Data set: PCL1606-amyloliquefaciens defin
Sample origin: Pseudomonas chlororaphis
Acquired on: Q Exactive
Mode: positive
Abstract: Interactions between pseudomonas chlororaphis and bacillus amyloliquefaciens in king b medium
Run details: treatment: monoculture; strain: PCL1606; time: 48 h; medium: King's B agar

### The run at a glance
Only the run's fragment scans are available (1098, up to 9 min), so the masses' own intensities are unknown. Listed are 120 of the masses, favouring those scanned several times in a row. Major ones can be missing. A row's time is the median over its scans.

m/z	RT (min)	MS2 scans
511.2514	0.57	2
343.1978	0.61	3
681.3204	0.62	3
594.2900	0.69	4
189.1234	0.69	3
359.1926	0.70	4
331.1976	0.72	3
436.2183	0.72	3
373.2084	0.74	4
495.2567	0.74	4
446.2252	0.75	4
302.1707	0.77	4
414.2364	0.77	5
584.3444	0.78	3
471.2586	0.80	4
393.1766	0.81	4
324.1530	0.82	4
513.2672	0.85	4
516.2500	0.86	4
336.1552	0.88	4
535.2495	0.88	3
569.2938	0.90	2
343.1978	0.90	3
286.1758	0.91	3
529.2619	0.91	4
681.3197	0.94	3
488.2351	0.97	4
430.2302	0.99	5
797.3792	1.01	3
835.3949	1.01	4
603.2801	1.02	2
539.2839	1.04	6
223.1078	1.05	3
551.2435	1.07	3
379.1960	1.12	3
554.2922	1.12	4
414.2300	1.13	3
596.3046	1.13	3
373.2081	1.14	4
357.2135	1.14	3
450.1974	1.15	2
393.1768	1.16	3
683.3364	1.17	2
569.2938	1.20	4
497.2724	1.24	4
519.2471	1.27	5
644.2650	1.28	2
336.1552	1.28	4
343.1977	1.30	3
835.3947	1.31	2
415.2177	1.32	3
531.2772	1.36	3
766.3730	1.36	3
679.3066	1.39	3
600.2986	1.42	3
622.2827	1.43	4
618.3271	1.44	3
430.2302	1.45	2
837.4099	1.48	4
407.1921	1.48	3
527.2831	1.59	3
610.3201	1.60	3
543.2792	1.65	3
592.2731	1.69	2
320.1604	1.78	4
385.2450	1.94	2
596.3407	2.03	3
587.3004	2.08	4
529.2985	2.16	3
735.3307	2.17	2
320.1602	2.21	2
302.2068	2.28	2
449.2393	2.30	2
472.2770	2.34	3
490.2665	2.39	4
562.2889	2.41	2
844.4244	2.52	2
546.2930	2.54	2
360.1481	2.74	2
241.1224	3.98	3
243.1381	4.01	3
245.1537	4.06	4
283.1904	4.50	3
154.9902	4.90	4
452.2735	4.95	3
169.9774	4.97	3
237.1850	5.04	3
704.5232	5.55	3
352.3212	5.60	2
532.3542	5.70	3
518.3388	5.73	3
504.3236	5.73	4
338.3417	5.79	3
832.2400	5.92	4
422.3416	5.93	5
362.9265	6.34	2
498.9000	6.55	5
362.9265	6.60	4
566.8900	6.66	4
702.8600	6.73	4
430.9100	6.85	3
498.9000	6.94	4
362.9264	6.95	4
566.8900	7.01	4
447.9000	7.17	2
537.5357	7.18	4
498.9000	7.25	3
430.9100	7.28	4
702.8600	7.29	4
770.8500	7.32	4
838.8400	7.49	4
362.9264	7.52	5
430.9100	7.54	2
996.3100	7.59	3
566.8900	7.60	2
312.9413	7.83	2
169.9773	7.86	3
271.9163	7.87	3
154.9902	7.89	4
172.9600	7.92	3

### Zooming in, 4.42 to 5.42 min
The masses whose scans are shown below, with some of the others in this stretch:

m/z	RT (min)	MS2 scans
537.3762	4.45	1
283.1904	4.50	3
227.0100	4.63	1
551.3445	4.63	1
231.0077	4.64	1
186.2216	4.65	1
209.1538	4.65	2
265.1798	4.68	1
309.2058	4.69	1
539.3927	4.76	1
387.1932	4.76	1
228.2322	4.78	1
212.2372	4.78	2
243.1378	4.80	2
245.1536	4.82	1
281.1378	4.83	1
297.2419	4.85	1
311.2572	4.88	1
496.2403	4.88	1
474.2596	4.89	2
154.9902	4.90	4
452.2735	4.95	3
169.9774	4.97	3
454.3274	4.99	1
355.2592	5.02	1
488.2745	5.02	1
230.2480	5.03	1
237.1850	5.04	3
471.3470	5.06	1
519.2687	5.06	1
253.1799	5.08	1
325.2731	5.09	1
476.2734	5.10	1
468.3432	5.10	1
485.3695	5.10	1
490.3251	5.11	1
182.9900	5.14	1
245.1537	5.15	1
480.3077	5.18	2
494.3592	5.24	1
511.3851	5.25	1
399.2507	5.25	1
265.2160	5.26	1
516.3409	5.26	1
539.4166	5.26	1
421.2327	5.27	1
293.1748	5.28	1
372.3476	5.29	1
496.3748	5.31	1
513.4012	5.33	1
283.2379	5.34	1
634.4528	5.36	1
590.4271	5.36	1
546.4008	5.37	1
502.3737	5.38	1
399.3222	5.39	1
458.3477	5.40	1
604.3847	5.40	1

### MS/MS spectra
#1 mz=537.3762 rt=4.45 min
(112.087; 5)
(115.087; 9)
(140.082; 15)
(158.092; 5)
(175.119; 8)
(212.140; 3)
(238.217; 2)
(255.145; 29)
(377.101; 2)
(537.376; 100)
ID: Low-mass fragments fit 158.092 C6H12N3O2+, 115.087 C5H11N2O+, 112.087 C5H10N3+. Formula candidates: C27H49N6O5+ 0.12.

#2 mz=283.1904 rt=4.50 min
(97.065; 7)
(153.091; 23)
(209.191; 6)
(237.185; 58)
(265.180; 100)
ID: Likely formula C16H26O4 ([M+H]+, ion C16H27O4+).
Peaks: 97.065: C6H9O+ loss of C10H18O3 | 153.091: C9H13O2+ loss of C7H14O2 | 209.191: C14H25O+ loss of C2H2O3 | 237.185: C15H25O2+ loss of CH2O2 | 265.180: C16H25O3+ loss of H2O

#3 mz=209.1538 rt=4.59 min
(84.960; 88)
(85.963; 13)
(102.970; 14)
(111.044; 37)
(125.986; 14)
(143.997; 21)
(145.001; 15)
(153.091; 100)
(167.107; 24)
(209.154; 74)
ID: Likely formula C13H20O2 ([M+H]+, ion C13H21O2+).

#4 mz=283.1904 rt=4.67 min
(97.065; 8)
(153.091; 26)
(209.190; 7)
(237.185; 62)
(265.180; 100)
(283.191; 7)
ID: Likely formula C16H26O4 ([M+H]+, ion C16H27O4+).
Peaks: 97.065: C6H9O+ loss of C10H18O3 | 153.091: C9H13O2+ loss of C7H14O2 | 209.190: C14H25O+ loss of C2H2O3 | 237.185: C15H25O2+ loss of CH2O2 | 265.180: C16H25O3+ loss of H2O | 283.191: precursor

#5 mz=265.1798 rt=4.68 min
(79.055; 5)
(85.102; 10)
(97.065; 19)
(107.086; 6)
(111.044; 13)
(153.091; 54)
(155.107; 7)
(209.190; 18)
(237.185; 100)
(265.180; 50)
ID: Composition C16H25O3+; not identified further.
Peaks: 79.055: C6H7+ loss of C10H18O3 | 85.102: C6H13+ loss of C10H12O3 | 97.065: C6H9O+ loss of C10H16O2 | 107.086: C8H11+ loss of C8H14O3 | 111.044: C6H7O2+ loss of C10H18O | 153.091: C9H13O2+ loss of C7H12O | 155.107: C9H15O2+ loss of C7H10O | 209.190: C14H25O+ loss of C2O2 | 237.185: C15H25O2+ loss of CO | 265.180: precursor

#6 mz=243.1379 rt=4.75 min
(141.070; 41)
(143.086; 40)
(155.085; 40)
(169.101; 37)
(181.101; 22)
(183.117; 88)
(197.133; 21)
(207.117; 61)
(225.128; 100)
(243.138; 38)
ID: Composition C16H19O2+; not identified further.
Peaks: 141.070: C11H9+ loss of C5H10O2 | 143.086: C11H11+ loss of C5H8O2 | 155.085: C12H11+ loss of C4H8O2 | 169.101: C13H13+ loss of C3H6O2 | 181.101: C14H13+ loss of C2H6O2 | 183.117: C14H15+ loss of C2H4O2 | 197.133: C15H17+ loss of CH2O2 | 207.117: C16H15+ loss of 2 H2O | 225.128: C16H17O+ loss of H2O | 243.138: precursor

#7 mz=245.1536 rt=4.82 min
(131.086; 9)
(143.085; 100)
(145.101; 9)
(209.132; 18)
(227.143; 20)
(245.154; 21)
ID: Composition C16H21O2+; not identified further.
Peaks: 131.086: C10H11+ loss of C6H10O2 | 143.085: C11H11+ loss of C5H10O2 | 145.101: C11H13+ loss of C5H8O2 | 209.132: C16H17+ loss of 2 H2O | 227.143: C16H19O+ loss of H2O | 245.154: precursor

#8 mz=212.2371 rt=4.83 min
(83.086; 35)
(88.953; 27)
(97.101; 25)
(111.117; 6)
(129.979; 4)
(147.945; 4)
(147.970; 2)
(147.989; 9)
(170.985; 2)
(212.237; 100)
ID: Composition C14H30N+; not identified further.
Peaks: 83.086: C6H11+ loss of C8H19N | 97.101: C7H13+ loss of C7H17N | 111.117: C8H15+ loss of C6H15N | 212.237: precursor

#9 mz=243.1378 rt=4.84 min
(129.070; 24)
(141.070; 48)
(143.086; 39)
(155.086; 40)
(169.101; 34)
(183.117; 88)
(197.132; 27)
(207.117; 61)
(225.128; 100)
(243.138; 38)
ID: Composition C16H19O2+; not identified further.
Peaks: 129.070: C10H9+ loss of C6H10O2 | 141.070: C11H9+ loss of C5H10O2 | 143.086: C11H11+ loss of C5H8O2 | 155.086: C12H11+ loss of C4H8O2 | 169.101: C13H13+ loss of C3H6O2 | 183.117: C14H15+ loss of C2H4O2 | 197.132: C15H17+ loss of CH2O2 | 207.117: C16H15+ loss of 2 H2O | 225.128: C16H17O+ loss of H2O | 243.138: precursor

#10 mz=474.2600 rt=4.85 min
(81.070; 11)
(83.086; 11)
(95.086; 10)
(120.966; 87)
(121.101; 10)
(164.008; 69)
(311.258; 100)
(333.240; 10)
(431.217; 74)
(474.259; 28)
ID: Likely formula C21H42NO7P ([M+Na]+, ion C21H42NNaO7P+). Class: Glycerophospholipids.
Peaks: 81.070: C6H9+ | 83.086: C6H11+ | 95.086: C7H11+ | 121.101: C9H13+ | 164.008: C2H8NNaO4P+ | 311.258: C19H35O3+ loss of C2H7NNaO4P | 333.240: C19H34NaO3+ loss of C2H8NO4P | 431.217: C19H37NaO7P+ loss of C2H5N | 474.259: precursor

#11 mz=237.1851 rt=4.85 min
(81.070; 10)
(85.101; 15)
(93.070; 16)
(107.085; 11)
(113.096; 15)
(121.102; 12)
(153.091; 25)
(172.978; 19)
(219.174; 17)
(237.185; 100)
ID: Composition C15H25O2+; not identified further.
Peaks: 81.070: C6H9+ loss of C9H16O2 | 85.101: C6H13+ loss of C9H12O2 | 93.070: C7H9+ loss of C8H16O2 | 107.085: C8H11+ loss of C7H14O2 | 113.096: C7H13O+ loss of C8H12O | 121.102: C9H13+ loss of C6H12O2 | 153.091: C9H13O2+ loss of C6H12 | 219.174: C15H23O+ loss of H2O | 237.185: precursor

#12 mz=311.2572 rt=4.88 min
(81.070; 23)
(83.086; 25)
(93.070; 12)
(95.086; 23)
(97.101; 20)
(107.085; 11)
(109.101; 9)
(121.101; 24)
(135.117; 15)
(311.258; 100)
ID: Composition C19H35O3+; not identified further. Class: Glycerolipids.
Peaks: 81.070: C6H9+ | 83.086: C6H11+ | 93.070: C7H9+ | 95.086: C7H11+ | 97.101: C7H13+ | 107.085: C8H11+ | 109.101: C8H13+ | 121.101: C9H13+ loss of C10H22O3 | 135.117: C10H15+ loss of C9H20O3 | 311.258: precursor

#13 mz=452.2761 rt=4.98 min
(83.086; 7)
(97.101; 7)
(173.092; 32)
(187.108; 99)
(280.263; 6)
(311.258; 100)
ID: Fragments are those of a lysophosphatidylethanolamine. Mass fits LPE 16:1, C21H42NO7P, as [M+H]+.
Peaks: 83.086: C6H11+ | 97.101: C7H13+ | 280.263: C18H34NO+ loss of C3H9O6P | 311.258: C19H35O3+ loss of C2H8NO4P

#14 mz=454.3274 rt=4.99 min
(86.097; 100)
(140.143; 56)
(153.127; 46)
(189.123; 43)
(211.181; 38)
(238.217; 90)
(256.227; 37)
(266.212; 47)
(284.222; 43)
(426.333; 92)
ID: Likely formula C24H43N3O5 ([M+H]+, ion C24H44N3O5+). Class: Peptidomimetics.
Peaks: 86.097: C5H12N+ | 140.143: C9H18N+ | 153.127: C10H17O+ | 189.123: C8H17N2O3+ | 211.181: C12H23N2O+ | 238.217: C15H28NO+ | 256.227: C15H30NO2+ loss of C9H14N2O3 | 266.212: C16H28NO2+ loss of C8H16N2O3 | 284.222: C16H30NO3+ loss of C8H14N2O2 | 426.333: C23H44N3O4+ loss of CO

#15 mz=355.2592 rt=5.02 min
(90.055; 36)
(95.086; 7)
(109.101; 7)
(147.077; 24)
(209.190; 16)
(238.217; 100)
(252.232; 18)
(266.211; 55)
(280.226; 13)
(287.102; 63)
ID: Likely formula C19H34N2O4 ([M+H]+, ion C19H35N2O4+). Class: Carboxylic acids and derivatives.
Structure candidates for C19H34N2O4 [M+H]+, most likely first: 9% CCCCC=CCCCCCCCC(=O)NCC(=O)NC(C)C(=O)O (in silico) | 91% something else
Peaks: 90.055: C3H8NO2+ | 95.086: C7H11+ | 109.101: C8H13+ | 147.077: C5H11N2O3+ | 209.190: C14H25O+ loss of C5H10N2O3 | 238.217: C15H28NO+ loss of C4H7NO3 | 252.232: C16H30NO+ loss of C3H5NO3 | 266.211: C16H28NO2+ loss of C3H7NO2 | 280.226: C17H30NO2+ loss of C2H5NO2

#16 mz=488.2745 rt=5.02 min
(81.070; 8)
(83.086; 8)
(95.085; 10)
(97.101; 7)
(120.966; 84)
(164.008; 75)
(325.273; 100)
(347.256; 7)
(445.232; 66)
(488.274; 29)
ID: Likely formula C22H44NO7P ([M+Na]+, ion C22H44NNaO7P+). Class: Glycerophospholipids.
Peaks: 81.070: C6H9+ | 83.086: C6H11+ | 95.085: C7H11+ | 97.101: C7H13+ | 164.008: C2H8NNaO4P+ | 325.273: C20H37O3+ loss of C2H7NNaO4P | 347.256: C20H36NaO3+ loss of C2H8NO4P | 445.232: C20H39NaO7P+ loss of C2H5N | 488.274: precursor

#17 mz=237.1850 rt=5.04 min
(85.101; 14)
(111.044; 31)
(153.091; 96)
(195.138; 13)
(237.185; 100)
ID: [M+H]+ of 2-n-hexyl-5-n-propylresorcinol (C15H24O2); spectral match. CCCCCCc1c(O)cc(CCC)cc1O. Class: Benzenoids / Benzene and substituted derivatives.
Peaks: 85.101: C6H13+ loss of C9H12O2 | 111.044: C6H7O2+ loss of C9H18 | 153.091: C9H13O2+ loss of C6H12 | 195.138: C12H19O2+ loss of C3H6 | 237.185: precursor

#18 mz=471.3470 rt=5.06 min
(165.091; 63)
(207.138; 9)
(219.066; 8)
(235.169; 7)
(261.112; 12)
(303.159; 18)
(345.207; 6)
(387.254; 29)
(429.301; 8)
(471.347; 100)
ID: Likely formula C30H46O4 ([M+H]+, ion C30H47O4+).
Peaks: 165.091: C10H13O2+ | 207.138: C13H19O2+ | 219.066: C12H11O4+ | 235.169: C15H23O2+ | 261.112: C15H17O4+ | 303.159: C18H23O4+ loss of C12H24 | 345.207: C21H29O4+ loss of C9H18 | 387.254: C24H35O4+ loss of C6H12 | 429.301: C27H41O4+ loss of C3H6 | 471.347: precursor

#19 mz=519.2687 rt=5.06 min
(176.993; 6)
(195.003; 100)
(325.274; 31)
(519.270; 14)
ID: A weak lead: LPG 17:1, C23H45O9P, [M+Na]+.
Peaks: 176.993: C3H7NaO5P+ | 195.003: C3H9NaO6P+ | 325.274: C20H37O3+ loss of C3H8NaO6P | 519.270: precursor

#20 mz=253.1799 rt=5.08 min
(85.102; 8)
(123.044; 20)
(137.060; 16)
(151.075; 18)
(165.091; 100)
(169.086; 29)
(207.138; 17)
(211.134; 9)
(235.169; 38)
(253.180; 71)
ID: Likely formula C15H24O3 ([M+H]+, ion C15H25O3+).
Peaks: 85.102: C6H13+ loss of C9H12O3 | 123.044: C7H7O2+ loss of C8H18O | 137.060: C8H9O2+ loss of C7H16O | 151.075: C9H11O2+ loss of C6H14O | 165.091: C10H13O2+ loss of C5H12O | 169.086: C9H13O3+ loss of C6H12 | 207.138: C13H19O2+ loss of C2H6O | 211.134: C12H19O3+ loss of C3H6 | 235.169: C15H23O2+ loss of H2O | 253.180: precursor

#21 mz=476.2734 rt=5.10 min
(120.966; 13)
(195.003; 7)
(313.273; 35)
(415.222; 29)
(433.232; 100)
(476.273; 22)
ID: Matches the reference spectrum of LPE 16:0: C21H44NO7P, ion [M+Na]+. Class: lysophosphatidylethanolamine.
Peaks: 195.003: C3H9NaO6P+ | 313.273: C19H37O3+ loss of C2H7NNaO4P | 415.222: C19H37NaO6P+ loss of C2H7NO | 433.232: C19H39NaO7P+ loss of C2H5N | 476.273: precursor

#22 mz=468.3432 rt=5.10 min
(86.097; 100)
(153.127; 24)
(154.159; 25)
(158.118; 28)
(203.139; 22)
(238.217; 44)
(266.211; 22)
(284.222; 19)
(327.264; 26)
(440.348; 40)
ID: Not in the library, but it fragments like Xefoampeptide B (CCCCCCCC1CC(=O)NC(CC(C)C)C(=O)NC(CC(C)C)C(=O)NC(C(C)C)C(=O)O1) offset by -28.0313 = -C2H4. So [M+H]+ of C25H45N3O5. The formula is firmer than the structure.
Peaks: 153.127: C10H17O+ | 154.159: C10H20N+ | 158.118: C8H16NO2+ | 203.139: C9H19N2O3+ | 238.217: C15H28NO+ | 266.211: C16H28NO2+ | 284.222: C16H30NO3+ loss of C9H16N2O2 | 327.264: C18H35N2O3+ loss of C7H11NO2 | 440.348: C24H46N3O4+ loss of CO

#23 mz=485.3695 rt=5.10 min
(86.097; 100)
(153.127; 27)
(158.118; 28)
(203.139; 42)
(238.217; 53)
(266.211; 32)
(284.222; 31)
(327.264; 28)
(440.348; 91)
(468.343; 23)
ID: Elutes with scan 22, and together they fit one molecule, C25H45N3O5, as [M+H]+ there and [M+NH4]+ here. So this ion is probably C25H49N4O5+.
Peaks: 86.097: C5H12N+ | 153.127: C10H17O+ | 158.118: C8H16NO2+ | 203.139: C9H19N2O3+ | 238.217: C15H28NO+ | 266.211: C16H28NO2+ | 284.222: C16H30NO3+ | 327.264: C18H35N2O3+ loss of C7H14N2O2 | 440.348: C24H46N3O4+ loss of CH3NO | 468.343: C25H46N3O5+ loss of NH3

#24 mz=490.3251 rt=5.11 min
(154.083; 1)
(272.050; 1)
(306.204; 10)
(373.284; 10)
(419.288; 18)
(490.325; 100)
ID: Comes out with scan 22, and the two masses fit one molecule, C25H45N3O5, as [M+H]+ there and [M+Na]+ here. That would make the ion C25H45N3NaO5+.
Peaks: 154.083: C6H13NNaO2+ | 419.288: C22H40N2NaO4+ loss of C3H5NO | 490.325: precursor

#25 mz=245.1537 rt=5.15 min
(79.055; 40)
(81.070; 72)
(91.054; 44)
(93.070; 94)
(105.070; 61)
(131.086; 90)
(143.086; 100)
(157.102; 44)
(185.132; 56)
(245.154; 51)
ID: Composition C16H21O2+; not identified further.
Peaks: 79.055: C6H7+ loss of C10H14O2 | 81.070: C6H9+ loss of C10H12O2 | 91.054: C7H7+ loss of C9H14O2 | 93.070: C7H9+ loss of C9H12O2 | 105.070: C8H9+ loss of C8H12O2 | 131.086: C10H11+ loss of C6H10O2 | 143.086: C11H11+ loss of C5H10O2 | 157.102: C12H13+ loss of C4H8O2 | 185.132: C14H17+ loss of C2H4O2 | 245.154: precursor

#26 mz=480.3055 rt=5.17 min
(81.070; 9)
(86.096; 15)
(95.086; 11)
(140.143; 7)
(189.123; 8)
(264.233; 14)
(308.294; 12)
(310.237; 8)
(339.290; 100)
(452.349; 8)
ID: Low-mass fragments fit 140.143 C9H18N+, 95.086 C7H11+, 86.096 C5H12N+, 81.070 C6H9+. Formula candidates: C25H42N3O6+ 0.11.

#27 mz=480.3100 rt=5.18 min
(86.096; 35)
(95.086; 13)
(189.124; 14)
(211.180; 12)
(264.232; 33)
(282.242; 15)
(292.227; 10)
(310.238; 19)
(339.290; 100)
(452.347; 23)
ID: [M+H]+ of LPE 18:1, C23H46NO7P (rule-based lipid annotation).
Peaks: 95.086: C7H11+ | 264.232: C17H30NO+ | 282.242: C17H32NO2+ loss of C6H15O5P | 310.238: C18H32NO3+ | 339.290: C21H39O3+ loss of C2H8NO4P

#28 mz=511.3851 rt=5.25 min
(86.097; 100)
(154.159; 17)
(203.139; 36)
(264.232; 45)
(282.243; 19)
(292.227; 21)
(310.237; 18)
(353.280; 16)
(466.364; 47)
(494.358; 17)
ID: Likely formula C27H47N3O5 ([M+NH4]+, ion C27H51N4O5+).
Peaks: 86.097: C5H12N+ | 154.159: C10H20N+ | 203.139: C9H19N2O3+ | 264.232: C17H30NO+ | 282.243: C17H32NO2+ | 292.227: C18H30NO2+ | 310.237: C18H32NO3+ | 353.280: C20H37N2O3+ loss of C7H14N2O2 | 466.364: C26H48N3O4+ loss of CH3NO | 494.358: C27H48N3O5+ loss of NH3

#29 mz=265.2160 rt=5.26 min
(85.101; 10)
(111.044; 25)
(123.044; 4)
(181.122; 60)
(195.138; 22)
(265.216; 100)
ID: Composition C17H29O2+; not identified further. Class: Phenols.
Peaks: 85.101: C6H13+ loss of C11H16O2 | 111.044: C6H7O2+ loss of C11H22 | 123.044: C7H7O2+ loss of C10H22 | 181.122: C11H17O2+ loss of C6H12 | 195.138: C12H19O2+ loss of C5H10 | 265.216: precursor

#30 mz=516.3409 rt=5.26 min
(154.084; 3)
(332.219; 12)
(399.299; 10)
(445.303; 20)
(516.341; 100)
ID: Elutes with scan 28, and the two masses fit one molecule, C27H47N3O5, as [M+NH4]+ there and [M+Na]+ here. The ion is then C27H47N3NaO5+.
Peaks: 154.084: C6H13NNaO2+ | 445.303: C24H42N2NaO4+ loss of C3H5NO | 516.341: precursor

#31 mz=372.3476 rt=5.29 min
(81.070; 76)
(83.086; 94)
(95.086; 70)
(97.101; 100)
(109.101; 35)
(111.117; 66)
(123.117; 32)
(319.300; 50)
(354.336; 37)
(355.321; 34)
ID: Composition C22H46NO3+; not identified further.
Peaks: 81.070: C6H9+ | 83.086: C6H11+ | 95.086: C7H11+ | 97.101: C7H13+ | 109.101: C8H13+ | 111.117: C8H15+ | 123.117: C9H15+ | 319.300: C22H39O+ loss of 2 H2O + NH3 | 354.336: C22H44NO2+ loss of H2O | 355.321: C22H43O3+ loss of NH3

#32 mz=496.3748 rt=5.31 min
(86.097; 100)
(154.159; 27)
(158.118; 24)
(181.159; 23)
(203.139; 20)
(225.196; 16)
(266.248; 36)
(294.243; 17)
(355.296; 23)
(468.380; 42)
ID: Likely formula C27H49N3O5 ([M+H]+, ion C27H50N3O5+). Class: Peptidomimetics.
Structure candidates for C27H49N3O5 [M+H]+, most likely first: 14% CCCCCCCCCC1CC(=O)NC(CC(C)C)C(=O)NC(CC(C)C)C(=O)NC(C)C(=O)O1 (in silico) | 3% CCCCCCCCCC1CC(=O)NC(CC(C)C)C(=O)NC(C)C(=O)NC(CC(C)C)C(=O)O1 (in silico) | 83% something else
Peaks: 86.097: C5H12N+ | 154.159: C10H20N+ | 158.118: C8H16NO2+ | 181.159: C12H21O+ | 203.139: C9H19N2O3+ | 225.196: C13H25N2O+ | 266.248: C17H32NO+ | 294.243: C18H32NO2+ | 355.296: C20H39N2O3+ loss of C7H11NO2 | 468.380: C26H50N3O4+ loss of CO

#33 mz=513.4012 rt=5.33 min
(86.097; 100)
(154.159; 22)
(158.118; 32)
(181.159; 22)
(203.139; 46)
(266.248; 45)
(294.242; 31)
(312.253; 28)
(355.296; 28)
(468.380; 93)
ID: Appears at about the same time as scan 32, and the two masses fit one molecule, C27H49N3O5, as [M+H]+ there and [M+NH4]+ here. The ion is then C27H53N4O5+.
Peaks: 86.097: C5H12N+ | 154.159: C10H20N+ | 158.118: C8H16NO2+ | 181.159: C12H21O+ | 203.139: C9H19N2O3+ | 266.248: C17H32NO+ | 294.242: C18H32NO2+ | 312.253: C18H34NO3+ | 355.296: C20H39N2O3+ loss of C7H14N2O2 | 468.380: C26H50N3O4+ loss of CH3NO

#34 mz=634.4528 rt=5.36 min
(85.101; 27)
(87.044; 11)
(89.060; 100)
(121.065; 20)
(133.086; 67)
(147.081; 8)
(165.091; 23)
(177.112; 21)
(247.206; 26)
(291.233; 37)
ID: Tentative: Nonoxynol-9 (C33H60O10, [M+NH4]+), CCCCCCCCCc1ccc(OCCOCCOCCOCCOCCOCCOCCOCCOCCO)cc1, or a close isomer. (Benzenoids / Phenol ethers).
Peaks: 85.101: C6H13+ | 87.044: C4H7O2+ | 89.060: C4H9O2+ | 121.065: C8H9O+ | 133.086: C6H13O3+ | 147.081: C10H11O+ | 165.091: C10H13O2+ | 177.112: C8H17O4+ | 247.206: C17H27O+ | 291.233: C19H31O2+

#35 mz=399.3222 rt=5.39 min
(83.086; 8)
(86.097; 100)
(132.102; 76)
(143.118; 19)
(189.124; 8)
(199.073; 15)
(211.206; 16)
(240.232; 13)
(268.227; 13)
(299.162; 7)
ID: Likely formula C22H42N2O4 ([M+H]+, ion C22H43N2O4+). Class: Carboxylic acids and derivatives.
Peaks: 83.086: C6H11+ | 86.097: C5H12N+ | 132.102: C6H14NO2+ | 143.118: C7H15N2O+ | 189.124: C8H17N2O3+ | 211.206: C14H27O+ loss of C8H16N2O3 | 240.232: C15H30NO+ loss of C7H13NO3 | 268.227: C16H30NO2+ loss of C6H13NO2

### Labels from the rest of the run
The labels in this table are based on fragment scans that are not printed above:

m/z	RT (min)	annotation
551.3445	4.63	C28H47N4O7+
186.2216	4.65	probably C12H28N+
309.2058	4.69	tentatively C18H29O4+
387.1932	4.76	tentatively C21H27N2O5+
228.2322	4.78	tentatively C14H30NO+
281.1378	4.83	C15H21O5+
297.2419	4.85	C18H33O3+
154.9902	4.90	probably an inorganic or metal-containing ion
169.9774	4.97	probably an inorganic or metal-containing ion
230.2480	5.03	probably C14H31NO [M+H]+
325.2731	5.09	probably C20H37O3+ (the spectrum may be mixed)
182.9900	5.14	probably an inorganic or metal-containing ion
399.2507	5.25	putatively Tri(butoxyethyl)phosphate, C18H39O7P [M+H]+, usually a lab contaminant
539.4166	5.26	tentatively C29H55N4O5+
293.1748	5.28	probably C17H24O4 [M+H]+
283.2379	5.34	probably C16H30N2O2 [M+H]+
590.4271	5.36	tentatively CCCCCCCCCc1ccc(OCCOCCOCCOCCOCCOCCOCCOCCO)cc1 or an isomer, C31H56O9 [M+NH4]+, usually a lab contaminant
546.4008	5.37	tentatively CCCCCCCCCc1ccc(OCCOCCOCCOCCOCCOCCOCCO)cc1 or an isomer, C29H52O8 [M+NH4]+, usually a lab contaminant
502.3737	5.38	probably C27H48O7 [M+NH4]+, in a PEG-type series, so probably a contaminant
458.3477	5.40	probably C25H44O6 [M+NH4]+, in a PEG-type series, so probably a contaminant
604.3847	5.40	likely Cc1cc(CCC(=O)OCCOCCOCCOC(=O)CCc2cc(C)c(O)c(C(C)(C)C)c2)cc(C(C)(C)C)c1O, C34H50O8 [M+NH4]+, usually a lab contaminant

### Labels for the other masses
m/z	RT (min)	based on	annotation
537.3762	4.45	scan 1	unassigned
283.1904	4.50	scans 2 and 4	probably C16H26O4 [M+H]+
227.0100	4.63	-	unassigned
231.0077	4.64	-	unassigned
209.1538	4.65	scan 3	probably C13H20O2 [M+H]+
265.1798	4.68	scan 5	C16H25O3+
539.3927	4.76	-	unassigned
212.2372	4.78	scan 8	C14H30N+
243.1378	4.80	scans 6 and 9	C16H19O2+
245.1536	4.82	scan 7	C16H21O2+
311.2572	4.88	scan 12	C19H35O3+
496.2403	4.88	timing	probably [M+2Na-H]+ of the molecule that gives 474.2596 (C21H42NO7P)
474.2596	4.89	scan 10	probably C21H42NO7P [M+Na]+
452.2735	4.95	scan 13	LPE 16:1, C21H42NO7P [M+H]+
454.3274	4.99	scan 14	probably C24H43N3O5 [M+H]+
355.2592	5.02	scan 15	probably C19H34N2O4 [M+H]+
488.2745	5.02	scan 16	probably C22H44NO7P [M+Na]+
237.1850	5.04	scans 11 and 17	putatively 2-n-hexyl-5-n-propylresorcinol, C15H24O2 [M+H]+
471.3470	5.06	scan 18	probably C30H46O4 [M+H]+
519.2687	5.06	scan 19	tentatively LPG 17:1, C23H45O9P [M+Na]+
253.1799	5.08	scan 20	probably C15H24O3 [M+H]+
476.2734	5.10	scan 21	putatively LPE 16:0, C21H44NO7P [M+Na]+
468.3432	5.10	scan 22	probably C25H45N3O5 [M+H]+
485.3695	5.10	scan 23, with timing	probably [M+NH4]+ of the molecule that gives 468.3432 (C25H45N3O5)
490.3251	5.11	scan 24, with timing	probably [M+Na]+ of the molecule that gives 468.3432 (C25H45N3O5)
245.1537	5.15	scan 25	C16H21O2+
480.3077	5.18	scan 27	LPE 18:1, C23H46NO7P [M+H]+
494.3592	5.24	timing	probably [M+H]+ of the molecule that gives 511.3851 (C27H47N3O5)
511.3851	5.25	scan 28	probably C27H47N3O5 [M+NH4]+
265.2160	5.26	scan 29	C17H29O2+
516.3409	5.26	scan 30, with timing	probably [M+Na]+ of the molecule that gives 511.3851 (C27H47N3O5)
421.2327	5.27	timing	probably [M+Na]+ of the molecule that gives 399.2507 (putatively Tri(butoxyethyl)phosphate), usually a lab contaminant
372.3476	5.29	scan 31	C22H46NO3+
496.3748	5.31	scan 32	probably C27H49N3O5 [M+H]+
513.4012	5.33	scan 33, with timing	probably [M+NH4]+ of the molecule that gives 496.3748 (C27H49N3O5)
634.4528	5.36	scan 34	tentatively Nonoxynol-9 or an isomer, C33H60O10 [M+NH4]+, usually a lab contaminant
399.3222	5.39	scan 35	probably C22H42N2O4 [M+H]+

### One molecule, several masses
- At 4.89 min, 2 masses probably come from one molecule, C21H42NO7P: 474.2596 [M+Na]+ and 496.2403 [M+2Na-H]+.
- At 5.10 min, 3 masses probably come from one molecule, C25H45N3O5: 468.3432 [M+H]+, 490.3251 [M+Na]+ and 485.3695 [M+NH4]+.
- At 5.25 min, 3 masses probably come from one molecule, C27H47N3O5: 511.3851 [M+NH4]+, 494.3592 [M+H]+ and 516.3409 [M+Na]+.
- At 5.25 min, 2 masses probably come from one molecule, putatively Tri(butoxyethyl)phosphate (C18H39O7P), usually a lab contaminant: 399.2507 [M+H]+ and 421.2327 [M+Na]+.
- At 5.31 min, 2 masses probably come from one molecule, C27H49N3O5: 496.3748 [M+H]+ and 513.4012 [M+NH4]+.